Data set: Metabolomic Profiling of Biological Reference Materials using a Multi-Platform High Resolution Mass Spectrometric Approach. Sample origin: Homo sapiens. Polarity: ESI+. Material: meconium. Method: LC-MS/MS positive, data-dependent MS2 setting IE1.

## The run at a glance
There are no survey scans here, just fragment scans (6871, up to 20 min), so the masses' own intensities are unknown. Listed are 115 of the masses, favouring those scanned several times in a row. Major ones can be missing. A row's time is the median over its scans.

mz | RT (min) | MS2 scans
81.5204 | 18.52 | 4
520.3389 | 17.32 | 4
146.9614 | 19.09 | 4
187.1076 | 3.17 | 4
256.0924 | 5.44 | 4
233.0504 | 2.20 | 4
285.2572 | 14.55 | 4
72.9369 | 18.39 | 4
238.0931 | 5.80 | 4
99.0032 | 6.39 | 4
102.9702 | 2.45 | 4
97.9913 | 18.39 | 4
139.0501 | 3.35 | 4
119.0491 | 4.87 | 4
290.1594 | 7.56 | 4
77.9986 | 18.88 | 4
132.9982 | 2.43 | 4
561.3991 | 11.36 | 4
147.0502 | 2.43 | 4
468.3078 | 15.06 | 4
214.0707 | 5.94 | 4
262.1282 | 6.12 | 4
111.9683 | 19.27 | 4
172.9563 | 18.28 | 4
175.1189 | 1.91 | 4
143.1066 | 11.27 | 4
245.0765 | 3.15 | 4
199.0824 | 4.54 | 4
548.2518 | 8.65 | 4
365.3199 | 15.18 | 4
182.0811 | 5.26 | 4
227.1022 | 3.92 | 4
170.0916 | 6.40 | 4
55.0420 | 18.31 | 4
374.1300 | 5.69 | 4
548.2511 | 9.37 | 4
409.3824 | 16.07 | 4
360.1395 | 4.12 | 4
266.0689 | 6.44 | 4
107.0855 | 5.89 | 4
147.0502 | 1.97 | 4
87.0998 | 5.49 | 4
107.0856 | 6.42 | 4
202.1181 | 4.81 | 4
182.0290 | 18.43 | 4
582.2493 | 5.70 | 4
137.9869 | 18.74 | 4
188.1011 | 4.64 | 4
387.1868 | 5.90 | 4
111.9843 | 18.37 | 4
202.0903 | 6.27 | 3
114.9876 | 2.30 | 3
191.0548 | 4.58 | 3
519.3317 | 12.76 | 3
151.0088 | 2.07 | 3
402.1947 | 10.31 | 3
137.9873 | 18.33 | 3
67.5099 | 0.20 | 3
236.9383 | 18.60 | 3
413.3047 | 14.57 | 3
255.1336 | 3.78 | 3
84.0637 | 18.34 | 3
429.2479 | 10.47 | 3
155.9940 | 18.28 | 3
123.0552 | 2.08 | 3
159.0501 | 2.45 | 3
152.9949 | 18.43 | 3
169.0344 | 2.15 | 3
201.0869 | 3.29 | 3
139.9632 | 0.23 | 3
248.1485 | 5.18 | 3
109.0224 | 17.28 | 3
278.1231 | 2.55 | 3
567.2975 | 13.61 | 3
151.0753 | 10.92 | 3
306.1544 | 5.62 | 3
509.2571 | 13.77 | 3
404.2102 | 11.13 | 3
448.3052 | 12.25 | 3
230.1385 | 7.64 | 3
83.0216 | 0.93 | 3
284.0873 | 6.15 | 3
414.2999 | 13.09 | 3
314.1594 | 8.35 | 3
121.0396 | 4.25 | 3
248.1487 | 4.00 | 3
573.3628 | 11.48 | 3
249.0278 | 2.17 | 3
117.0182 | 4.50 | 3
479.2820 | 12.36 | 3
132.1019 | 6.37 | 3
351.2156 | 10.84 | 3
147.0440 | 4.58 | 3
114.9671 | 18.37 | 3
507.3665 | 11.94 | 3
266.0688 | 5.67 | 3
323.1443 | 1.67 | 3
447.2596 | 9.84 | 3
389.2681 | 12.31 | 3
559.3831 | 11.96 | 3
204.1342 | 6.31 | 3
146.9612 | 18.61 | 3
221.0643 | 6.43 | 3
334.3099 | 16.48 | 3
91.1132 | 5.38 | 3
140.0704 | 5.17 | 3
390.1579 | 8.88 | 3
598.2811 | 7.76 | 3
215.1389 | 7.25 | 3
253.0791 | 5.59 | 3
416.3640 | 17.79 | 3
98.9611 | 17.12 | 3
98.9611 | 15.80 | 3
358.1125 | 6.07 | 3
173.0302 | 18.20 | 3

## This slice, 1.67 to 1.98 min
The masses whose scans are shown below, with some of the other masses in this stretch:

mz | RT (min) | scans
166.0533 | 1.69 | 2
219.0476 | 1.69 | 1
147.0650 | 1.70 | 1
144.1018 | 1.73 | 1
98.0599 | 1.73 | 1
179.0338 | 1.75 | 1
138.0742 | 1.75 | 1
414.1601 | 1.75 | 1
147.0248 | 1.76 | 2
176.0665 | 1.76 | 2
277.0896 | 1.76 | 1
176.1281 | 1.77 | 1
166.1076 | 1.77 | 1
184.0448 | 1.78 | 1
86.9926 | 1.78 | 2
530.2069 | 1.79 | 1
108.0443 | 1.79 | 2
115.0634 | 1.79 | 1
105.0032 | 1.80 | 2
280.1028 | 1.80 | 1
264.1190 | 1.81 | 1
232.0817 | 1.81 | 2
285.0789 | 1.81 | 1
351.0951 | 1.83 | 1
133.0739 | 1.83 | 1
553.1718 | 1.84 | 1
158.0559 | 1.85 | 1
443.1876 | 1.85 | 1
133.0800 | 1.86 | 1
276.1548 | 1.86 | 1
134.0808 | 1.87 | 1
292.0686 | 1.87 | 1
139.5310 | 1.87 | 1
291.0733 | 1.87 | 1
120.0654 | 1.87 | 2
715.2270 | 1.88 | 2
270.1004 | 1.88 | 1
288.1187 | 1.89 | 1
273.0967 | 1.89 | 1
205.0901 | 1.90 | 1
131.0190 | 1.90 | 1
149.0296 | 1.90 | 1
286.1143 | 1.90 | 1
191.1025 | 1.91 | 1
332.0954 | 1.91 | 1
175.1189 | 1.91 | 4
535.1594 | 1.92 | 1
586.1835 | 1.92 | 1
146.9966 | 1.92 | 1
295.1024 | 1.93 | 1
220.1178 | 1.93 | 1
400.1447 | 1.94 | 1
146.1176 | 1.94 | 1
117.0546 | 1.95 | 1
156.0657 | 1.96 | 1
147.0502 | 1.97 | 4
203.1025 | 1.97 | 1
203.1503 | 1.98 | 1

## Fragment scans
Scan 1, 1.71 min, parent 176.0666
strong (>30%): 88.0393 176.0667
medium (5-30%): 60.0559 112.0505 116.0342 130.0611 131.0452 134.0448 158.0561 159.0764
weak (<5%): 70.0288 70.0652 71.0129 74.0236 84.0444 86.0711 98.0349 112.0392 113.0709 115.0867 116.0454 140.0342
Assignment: [M+H]+ of Guanidinosuccinate (C5H9N3O4); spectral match. N=C(N)NC(CC(=O)O)C(=O)O. Compound class: Organic acids and derivatives > Carboxylic acids and derivatives.
Assigned peaks:
  70.0288 = C3H4NO+
  74.0236 = C2H4NO2+
  86.0711 = C3H8N3+
  88.0393 = C3H6NO2+
  98.0349 = C3H4N3O+
  112.0505 = C4H6N3O+
  116.0342 = C4H6NO3+
  116.0454 = C3H6N3O2+
  130.0611 = C4H8N3O2+
  131.0452 = C4H7N2O3+
  134.0448 = C4H8NO4+
  158.0561 = C5H8N3O3+
  176.0667 = C5H10N3O4+ precursor

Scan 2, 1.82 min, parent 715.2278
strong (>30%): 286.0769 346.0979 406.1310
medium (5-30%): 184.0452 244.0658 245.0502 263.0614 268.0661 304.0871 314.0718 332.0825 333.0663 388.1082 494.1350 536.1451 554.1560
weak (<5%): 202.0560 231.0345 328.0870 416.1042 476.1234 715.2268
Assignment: Tentative formulas, best first: C41H35N2O10+, score 0.23.

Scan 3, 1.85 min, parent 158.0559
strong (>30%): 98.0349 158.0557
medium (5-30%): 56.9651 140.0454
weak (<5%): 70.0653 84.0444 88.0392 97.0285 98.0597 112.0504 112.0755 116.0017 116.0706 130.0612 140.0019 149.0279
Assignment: Comes out with scan 1, and the two masses fit one molecule, C5H9N3O4, as [M+H]+ there and [M+H-H2O]+ here. So this ion is probably C5H8N3O3+.
Assigned peaks:
  88.0392 = C3H6NO2+
  98.0349 = C3H4N3O+
  140.0454 = C5H6N3O2+
  158.0557 = C5H8N3O3+ precursor

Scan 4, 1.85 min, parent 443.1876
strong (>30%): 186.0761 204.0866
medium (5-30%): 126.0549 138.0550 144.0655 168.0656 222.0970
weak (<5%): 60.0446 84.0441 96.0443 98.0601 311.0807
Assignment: Best ion formula, uncertain: C16H31N2O12+. (p = 0.82). Likely class: Organooxygen compounds.
Assigned peaks:
  126.0549 = C6H8NO2+
  138.0550 = C7H8NO2+
  144.0655 = C6H10NO3+
  168.0656 = C8H10NO3+
  186.0761 = C8H12NO4+
  204.0866 = C8H14NO5+
  222.0970 = C8H16NO6+

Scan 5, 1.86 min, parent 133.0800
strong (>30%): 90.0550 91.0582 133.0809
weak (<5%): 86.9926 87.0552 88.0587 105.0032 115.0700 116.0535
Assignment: Ion formula C4H10N3O2+; adduct and structure open. The selected precursor is its M+1 isotope peak.

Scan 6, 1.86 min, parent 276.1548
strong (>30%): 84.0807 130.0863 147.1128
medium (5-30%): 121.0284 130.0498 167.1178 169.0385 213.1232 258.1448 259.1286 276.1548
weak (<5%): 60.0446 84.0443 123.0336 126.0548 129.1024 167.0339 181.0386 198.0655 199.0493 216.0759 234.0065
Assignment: [M+H]+ of C11H21N3O5; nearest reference NC(CCCCNC(=O)CCC(N)C(=O)O)C(=O)O, or a close isomer. Compound class: Carboxylic acids and derivatives.
Assigned peaks:
  84.0443 = C4H6NO+
  84.0807 = C5H10N+
  129.1024 = C6H13N2O+
  130.0498 = C5H8NO3+
  130.0863 = C6H12NO2+
  147.1128 = C6H15N2O2+
  167.1178 = C9H15N2O+
  213.1232 = C10H17N2O3+
  258.1448 = C11H20N3O4+
  259.1286 = C11H19N2O5+
  276.1548 = C11H22N3O5+ precursor

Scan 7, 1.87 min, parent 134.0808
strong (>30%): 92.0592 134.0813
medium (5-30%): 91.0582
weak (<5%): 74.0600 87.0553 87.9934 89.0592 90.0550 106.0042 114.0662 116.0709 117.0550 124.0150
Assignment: Ion formula C5H12NO3+; adduct and structure open. A better scan would help confirm this. Much of the strong signal is not assigned to this ion.

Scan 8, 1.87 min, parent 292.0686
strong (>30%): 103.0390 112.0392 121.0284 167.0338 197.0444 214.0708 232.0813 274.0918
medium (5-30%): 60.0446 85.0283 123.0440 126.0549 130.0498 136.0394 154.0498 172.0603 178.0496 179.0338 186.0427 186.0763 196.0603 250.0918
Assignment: Low-mass fragments fit 172.0603 C7H10NO4+, 154.0498 C7H8NO3+, 130.0498 C5H8NO3+, 126.0549 C6H8NO2+, 123.0440 C7H7O2+, 112.0392 C5H6NO2+, 103.0390 C4H7O3+, 85.0283 C4H5O2+, 60.0446 C2H6NO+.

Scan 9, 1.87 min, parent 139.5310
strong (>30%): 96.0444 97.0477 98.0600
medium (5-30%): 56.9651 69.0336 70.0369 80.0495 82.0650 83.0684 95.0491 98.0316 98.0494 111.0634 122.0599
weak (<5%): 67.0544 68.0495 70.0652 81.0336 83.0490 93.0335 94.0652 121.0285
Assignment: Not annotated.

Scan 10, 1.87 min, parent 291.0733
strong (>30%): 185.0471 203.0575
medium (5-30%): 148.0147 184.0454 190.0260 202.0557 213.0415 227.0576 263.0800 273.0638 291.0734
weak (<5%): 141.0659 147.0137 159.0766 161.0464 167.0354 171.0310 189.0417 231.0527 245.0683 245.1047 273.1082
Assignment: Tentative formulas, best first: C10H16N2O6P+, score 0.24.

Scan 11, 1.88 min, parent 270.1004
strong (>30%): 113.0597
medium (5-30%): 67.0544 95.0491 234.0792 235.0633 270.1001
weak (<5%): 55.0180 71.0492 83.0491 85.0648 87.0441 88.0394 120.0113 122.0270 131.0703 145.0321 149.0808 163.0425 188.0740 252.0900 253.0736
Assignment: Ion formula C9H20NO6S+; adduct and structure open. (p = 0.99). Likely class: Carboxylic acids and derivatives.
Assigned peaks:
  67.0544 = C5H7+
  95.0491 = C6H7O+
  113.0597 = C6H9O2+
  120.0113 = C3H6NO2S+
  234.0792 = C9H16NO4S+
  235.0633 = C9H15O5S+
  252.0900 = C9H18NO5S+
  270.1001 = C9H20NO6S+ precursor

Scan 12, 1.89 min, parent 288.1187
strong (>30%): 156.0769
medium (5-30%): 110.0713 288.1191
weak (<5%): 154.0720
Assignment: Likely formula C11H17N3O6 ([M+H]+, ion C11H18N3O6+). (p = 0.81).
Structure candidates for C11H17N3O6 [M+H]+, most likely first:
  n-ribosylhistidine, NC(Cc1cn(C2OC(CO)C(O)C2O)cn1)C(=O)O 0.22
  other 0.78
Assigned peaks:
  110.0713 = C5H8N3+
  156.0769 = C6H10N3O2+
  288.1191 = C11H18N3O6+ precursor

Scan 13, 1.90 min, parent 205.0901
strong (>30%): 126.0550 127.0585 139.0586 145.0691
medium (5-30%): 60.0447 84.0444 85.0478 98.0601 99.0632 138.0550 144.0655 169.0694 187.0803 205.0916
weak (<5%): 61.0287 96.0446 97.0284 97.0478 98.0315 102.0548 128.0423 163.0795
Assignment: Ion formula C8H14NO5+; adduct and structure open. The selected precursor is its M+1 isotope peak.

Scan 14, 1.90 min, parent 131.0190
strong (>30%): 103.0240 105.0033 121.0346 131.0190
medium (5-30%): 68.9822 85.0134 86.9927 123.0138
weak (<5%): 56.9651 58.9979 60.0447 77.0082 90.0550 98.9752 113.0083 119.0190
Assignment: Probably not a sample metabolite as such: magnesium adduct ion, MgC3H7O4+. (p = 0.56)

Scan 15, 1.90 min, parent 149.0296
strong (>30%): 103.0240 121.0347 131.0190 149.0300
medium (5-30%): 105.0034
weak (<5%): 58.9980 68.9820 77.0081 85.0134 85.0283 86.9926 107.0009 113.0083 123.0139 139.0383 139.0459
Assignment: Probably not a sample metabolite as such: magnesium adduct ion, MgC3H9O5+. (p = 0.51)

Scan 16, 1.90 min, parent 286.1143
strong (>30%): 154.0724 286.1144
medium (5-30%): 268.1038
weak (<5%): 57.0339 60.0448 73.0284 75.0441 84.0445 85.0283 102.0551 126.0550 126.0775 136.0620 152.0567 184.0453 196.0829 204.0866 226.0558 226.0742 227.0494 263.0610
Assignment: Likely formula C10H15N5O5 ([M+H]+, ion C10H16N5O5+). (p = 0.94).
Structure candidates for C10H15N5O5 [M+H]+, most likely first:
  Nc1ncnc(NC2OC(CO)C(O)C2O)c1NC=O 0.13
  Nc1ncnc2c1NC(O)N2C1OC(CO)C(O)C1O 0.07
  other 0.80
Assigned peaks:
  75.0441 = C3H7O2+
  126.0550 = C6H8NO2+
  154.0724 = C5H8N5O+
  196.0829 = C7H10N5O2+
  268.1038 = C10H14N5O4+
  286.1144 = C10H16N5O5+ precursor

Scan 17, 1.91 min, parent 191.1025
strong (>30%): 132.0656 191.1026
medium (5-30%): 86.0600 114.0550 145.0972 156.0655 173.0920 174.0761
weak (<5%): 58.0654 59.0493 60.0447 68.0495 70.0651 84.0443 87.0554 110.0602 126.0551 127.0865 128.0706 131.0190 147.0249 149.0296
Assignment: Likely formula C7H14N2O4 ([M+H]+, ion C7H15N2O4+). (p = 1.00). Likely class: Carboxylic acids and derivatives.
Structure candidates for C7H14N2O4 [M+H]+, most likely first:
  CC(O)CNC(CC(N)=O)C(=O)O 0.15
  CC(CO)NC(CC(N)=O)C(=O)O 0.04
  other 0.81
Assigned peaks:
  86.0600 = C4H8NO+
  114.0550 = C5H8NO2+
  128.0706 = C6H10NO2+
  132.0656 = C5H10NO3+
  145.0972 = C6H13N2O2+
  156.0655 = C7H10NO3+
  173.0920 = C7H13N2O3+
  174.0761 = C7H12NO4+
  191.1026 = C7H15N2O4+ precursor

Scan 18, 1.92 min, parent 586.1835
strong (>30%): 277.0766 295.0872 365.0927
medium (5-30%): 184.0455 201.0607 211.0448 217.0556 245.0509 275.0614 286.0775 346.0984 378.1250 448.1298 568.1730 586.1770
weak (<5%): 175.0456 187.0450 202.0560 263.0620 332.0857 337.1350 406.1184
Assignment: Formula only (level 4): C29H32NO10P, [M+H]+.
Assigned peaks:
  184.0455 = C4H10NO7+
  365.0927 = C21H18O4P+
  378.1250 = C22H21NO3P+
  448.1298 = C25H23NO5P+
  568.1730 = C29H31NO9P+
  586.1770 = C29H33NO10P+ precursor

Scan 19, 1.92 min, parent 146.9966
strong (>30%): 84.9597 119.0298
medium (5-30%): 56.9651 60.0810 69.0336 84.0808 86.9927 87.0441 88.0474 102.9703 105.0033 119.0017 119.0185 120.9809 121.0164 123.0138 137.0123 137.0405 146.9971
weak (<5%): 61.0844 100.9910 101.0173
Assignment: Losses from the precursor: CO to 119.0017. Low-mass fragments fit 69.0336 C4H5O+.

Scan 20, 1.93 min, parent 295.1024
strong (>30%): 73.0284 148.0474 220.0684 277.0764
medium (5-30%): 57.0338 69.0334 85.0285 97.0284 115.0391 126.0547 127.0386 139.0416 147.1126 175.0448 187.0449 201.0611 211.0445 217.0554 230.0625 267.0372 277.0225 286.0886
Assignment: Best ion formula, uncertain: C11H19O9+.

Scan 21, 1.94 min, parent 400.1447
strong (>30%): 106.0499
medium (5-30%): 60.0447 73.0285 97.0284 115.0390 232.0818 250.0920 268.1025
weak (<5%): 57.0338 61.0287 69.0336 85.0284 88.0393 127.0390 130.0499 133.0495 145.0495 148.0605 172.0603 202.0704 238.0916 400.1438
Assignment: Ion formula C14H26NO12+; adduct and structure open. (p = 1.00).
Assigned peaks:
  60.0447 = C2H6NO+
  73.0285 = C3H5O2+
  85.0284 = C4H5O2+
  97.0284 = C5H5O2+
  106.0499 = C3H8NO3+
  115.0390 = C5H7O3+
  232.0818 = C9H14NO6+
  250.0920 = C9H16NO7+
  268.1025 = C9H18NO8+
  400.1438 = C14H26NO12+ precursor

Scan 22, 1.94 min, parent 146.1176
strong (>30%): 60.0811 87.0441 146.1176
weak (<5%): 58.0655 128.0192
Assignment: Tentatively Deoxycarnitine, C[N+](C)(C)CCCC(=O)O (C7H16NO2, [M]+). (p = 0.67).
Structure candidates for C7H16NO2 [M]+, most likely first:
  Deoxycarnitine, C[N+](C)(C)CCCC(=O)O 0.67
  Acetylcholine, CC(=O)OCC[N+](C)(C)C 0.16
  other 0.17
Assigned peaks:
  60.0811 = C3H10N+
  87.0441 = C4H7O2+
  146.1176 = C7H16NO2+ precursor

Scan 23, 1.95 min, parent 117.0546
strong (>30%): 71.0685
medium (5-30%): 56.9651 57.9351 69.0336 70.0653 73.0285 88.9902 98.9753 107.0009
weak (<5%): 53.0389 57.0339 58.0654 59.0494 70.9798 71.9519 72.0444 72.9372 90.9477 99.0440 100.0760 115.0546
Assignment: Low-mass fragments fit 73.0285 C3H5O2+, 69.0336 C4H5O+.

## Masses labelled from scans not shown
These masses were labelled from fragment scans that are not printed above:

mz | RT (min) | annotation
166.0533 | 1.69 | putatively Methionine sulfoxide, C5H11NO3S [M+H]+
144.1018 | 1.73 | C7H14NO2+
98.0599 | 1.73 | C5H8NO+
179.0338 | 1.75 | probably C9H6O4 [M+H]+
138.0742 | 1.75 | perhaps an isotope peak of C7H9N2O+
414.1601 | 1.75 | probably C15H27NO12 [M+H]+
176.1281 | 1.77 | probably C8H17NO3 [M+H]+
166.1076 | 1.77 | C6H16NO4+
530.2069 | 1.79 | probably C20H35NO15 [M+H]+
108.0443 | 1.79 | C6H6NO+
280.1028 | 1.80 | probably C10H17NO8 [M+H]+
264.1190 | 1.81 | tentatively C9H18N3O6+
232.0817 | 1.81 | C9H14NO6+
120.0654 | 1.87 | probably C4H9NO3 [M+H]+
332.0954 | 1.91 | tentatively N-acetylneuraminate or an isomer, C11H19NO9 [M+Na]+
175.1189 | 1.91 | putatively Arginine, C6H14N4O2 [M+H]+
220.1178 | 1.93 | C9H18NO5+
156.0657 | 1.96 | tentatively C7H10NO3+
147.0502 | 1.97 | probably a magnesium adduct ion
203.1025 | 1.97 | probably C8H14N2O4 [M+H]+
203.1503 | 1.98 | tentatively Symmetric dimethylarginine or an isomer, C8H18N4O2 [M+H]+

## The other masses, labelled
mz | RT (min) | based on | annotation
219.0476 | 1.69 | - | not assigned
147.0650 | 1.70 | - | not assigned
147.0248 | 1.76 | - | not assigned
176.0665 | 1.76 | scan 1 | putatively Guanidinosuccinate, C5H9N3O4 [M+H]+
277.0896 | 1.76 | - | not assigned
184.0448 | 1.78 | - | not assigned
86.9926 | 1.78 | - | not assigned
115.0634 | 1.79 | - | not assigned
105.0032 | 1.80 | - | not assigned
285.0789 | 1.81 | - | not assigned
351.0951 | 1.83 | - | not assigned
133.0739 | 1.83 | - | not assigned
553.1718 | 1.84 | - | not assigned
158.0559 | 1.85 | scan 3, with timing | probably [M+H-H2O]+ of the molecule that gives 176.0665 (putatively Guanidinosuccinate)
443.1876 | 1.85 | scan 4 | tentatively C16H31N2O12+
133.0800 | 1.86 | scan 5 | perhaps an isotope peak of C4H10N3O2+
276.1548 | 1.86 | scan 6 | tentatively NC(CCCCNC(=O)CCC(N)C(=O)O)C(=O)O or an isomer, C11H21N3O5 [M+H]+
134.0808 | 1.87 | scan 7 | probably C5H12NO3+ (the spectrum may be mixed)
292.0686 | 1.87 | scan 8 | not assigned
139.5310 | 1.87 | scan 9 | not assigned
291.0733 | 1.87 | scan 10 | not assigned
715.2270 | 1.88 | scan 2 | not assigned
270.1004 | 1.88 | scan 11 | C9H20NO6S+
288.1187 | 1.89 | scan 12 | probably C11H17N3O6 [M+H]+
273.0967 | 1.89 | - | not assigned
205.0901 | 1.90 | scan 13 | perhaps an isotope peak of C8H14NO5+
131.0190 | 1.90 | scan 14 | probably a magnesium adduct ion
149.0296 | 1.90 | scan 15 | probably a magnesium adduct ion
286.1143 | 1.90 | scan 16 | probably C10H15N5O5 [M+H]+
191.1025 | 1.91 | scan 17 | probably C7H14N2O4 [M+H]+
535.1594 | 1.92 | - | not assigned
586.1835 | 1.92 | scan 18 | probably C29H32NO10P [M+H]+
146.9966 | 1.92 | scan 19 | not assigned
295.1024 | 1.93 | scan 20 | tentatively C11H19O9+
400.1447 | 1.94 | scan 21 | C14H26NO12+
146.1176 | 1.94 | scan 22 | tentatively Deoxycarnitine, C7H16NO2 [M]+
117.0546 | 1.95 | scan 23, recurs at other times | not assigned (perhaps background, or a peak's tail)

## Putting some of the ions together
- At 1.76 min, 2 masses probably come from one molecule, putatively Guanidinosuccinate (C5H9N3O4): 176.0665 [M+H]+ and 158.0559 [M+H-H2O]+.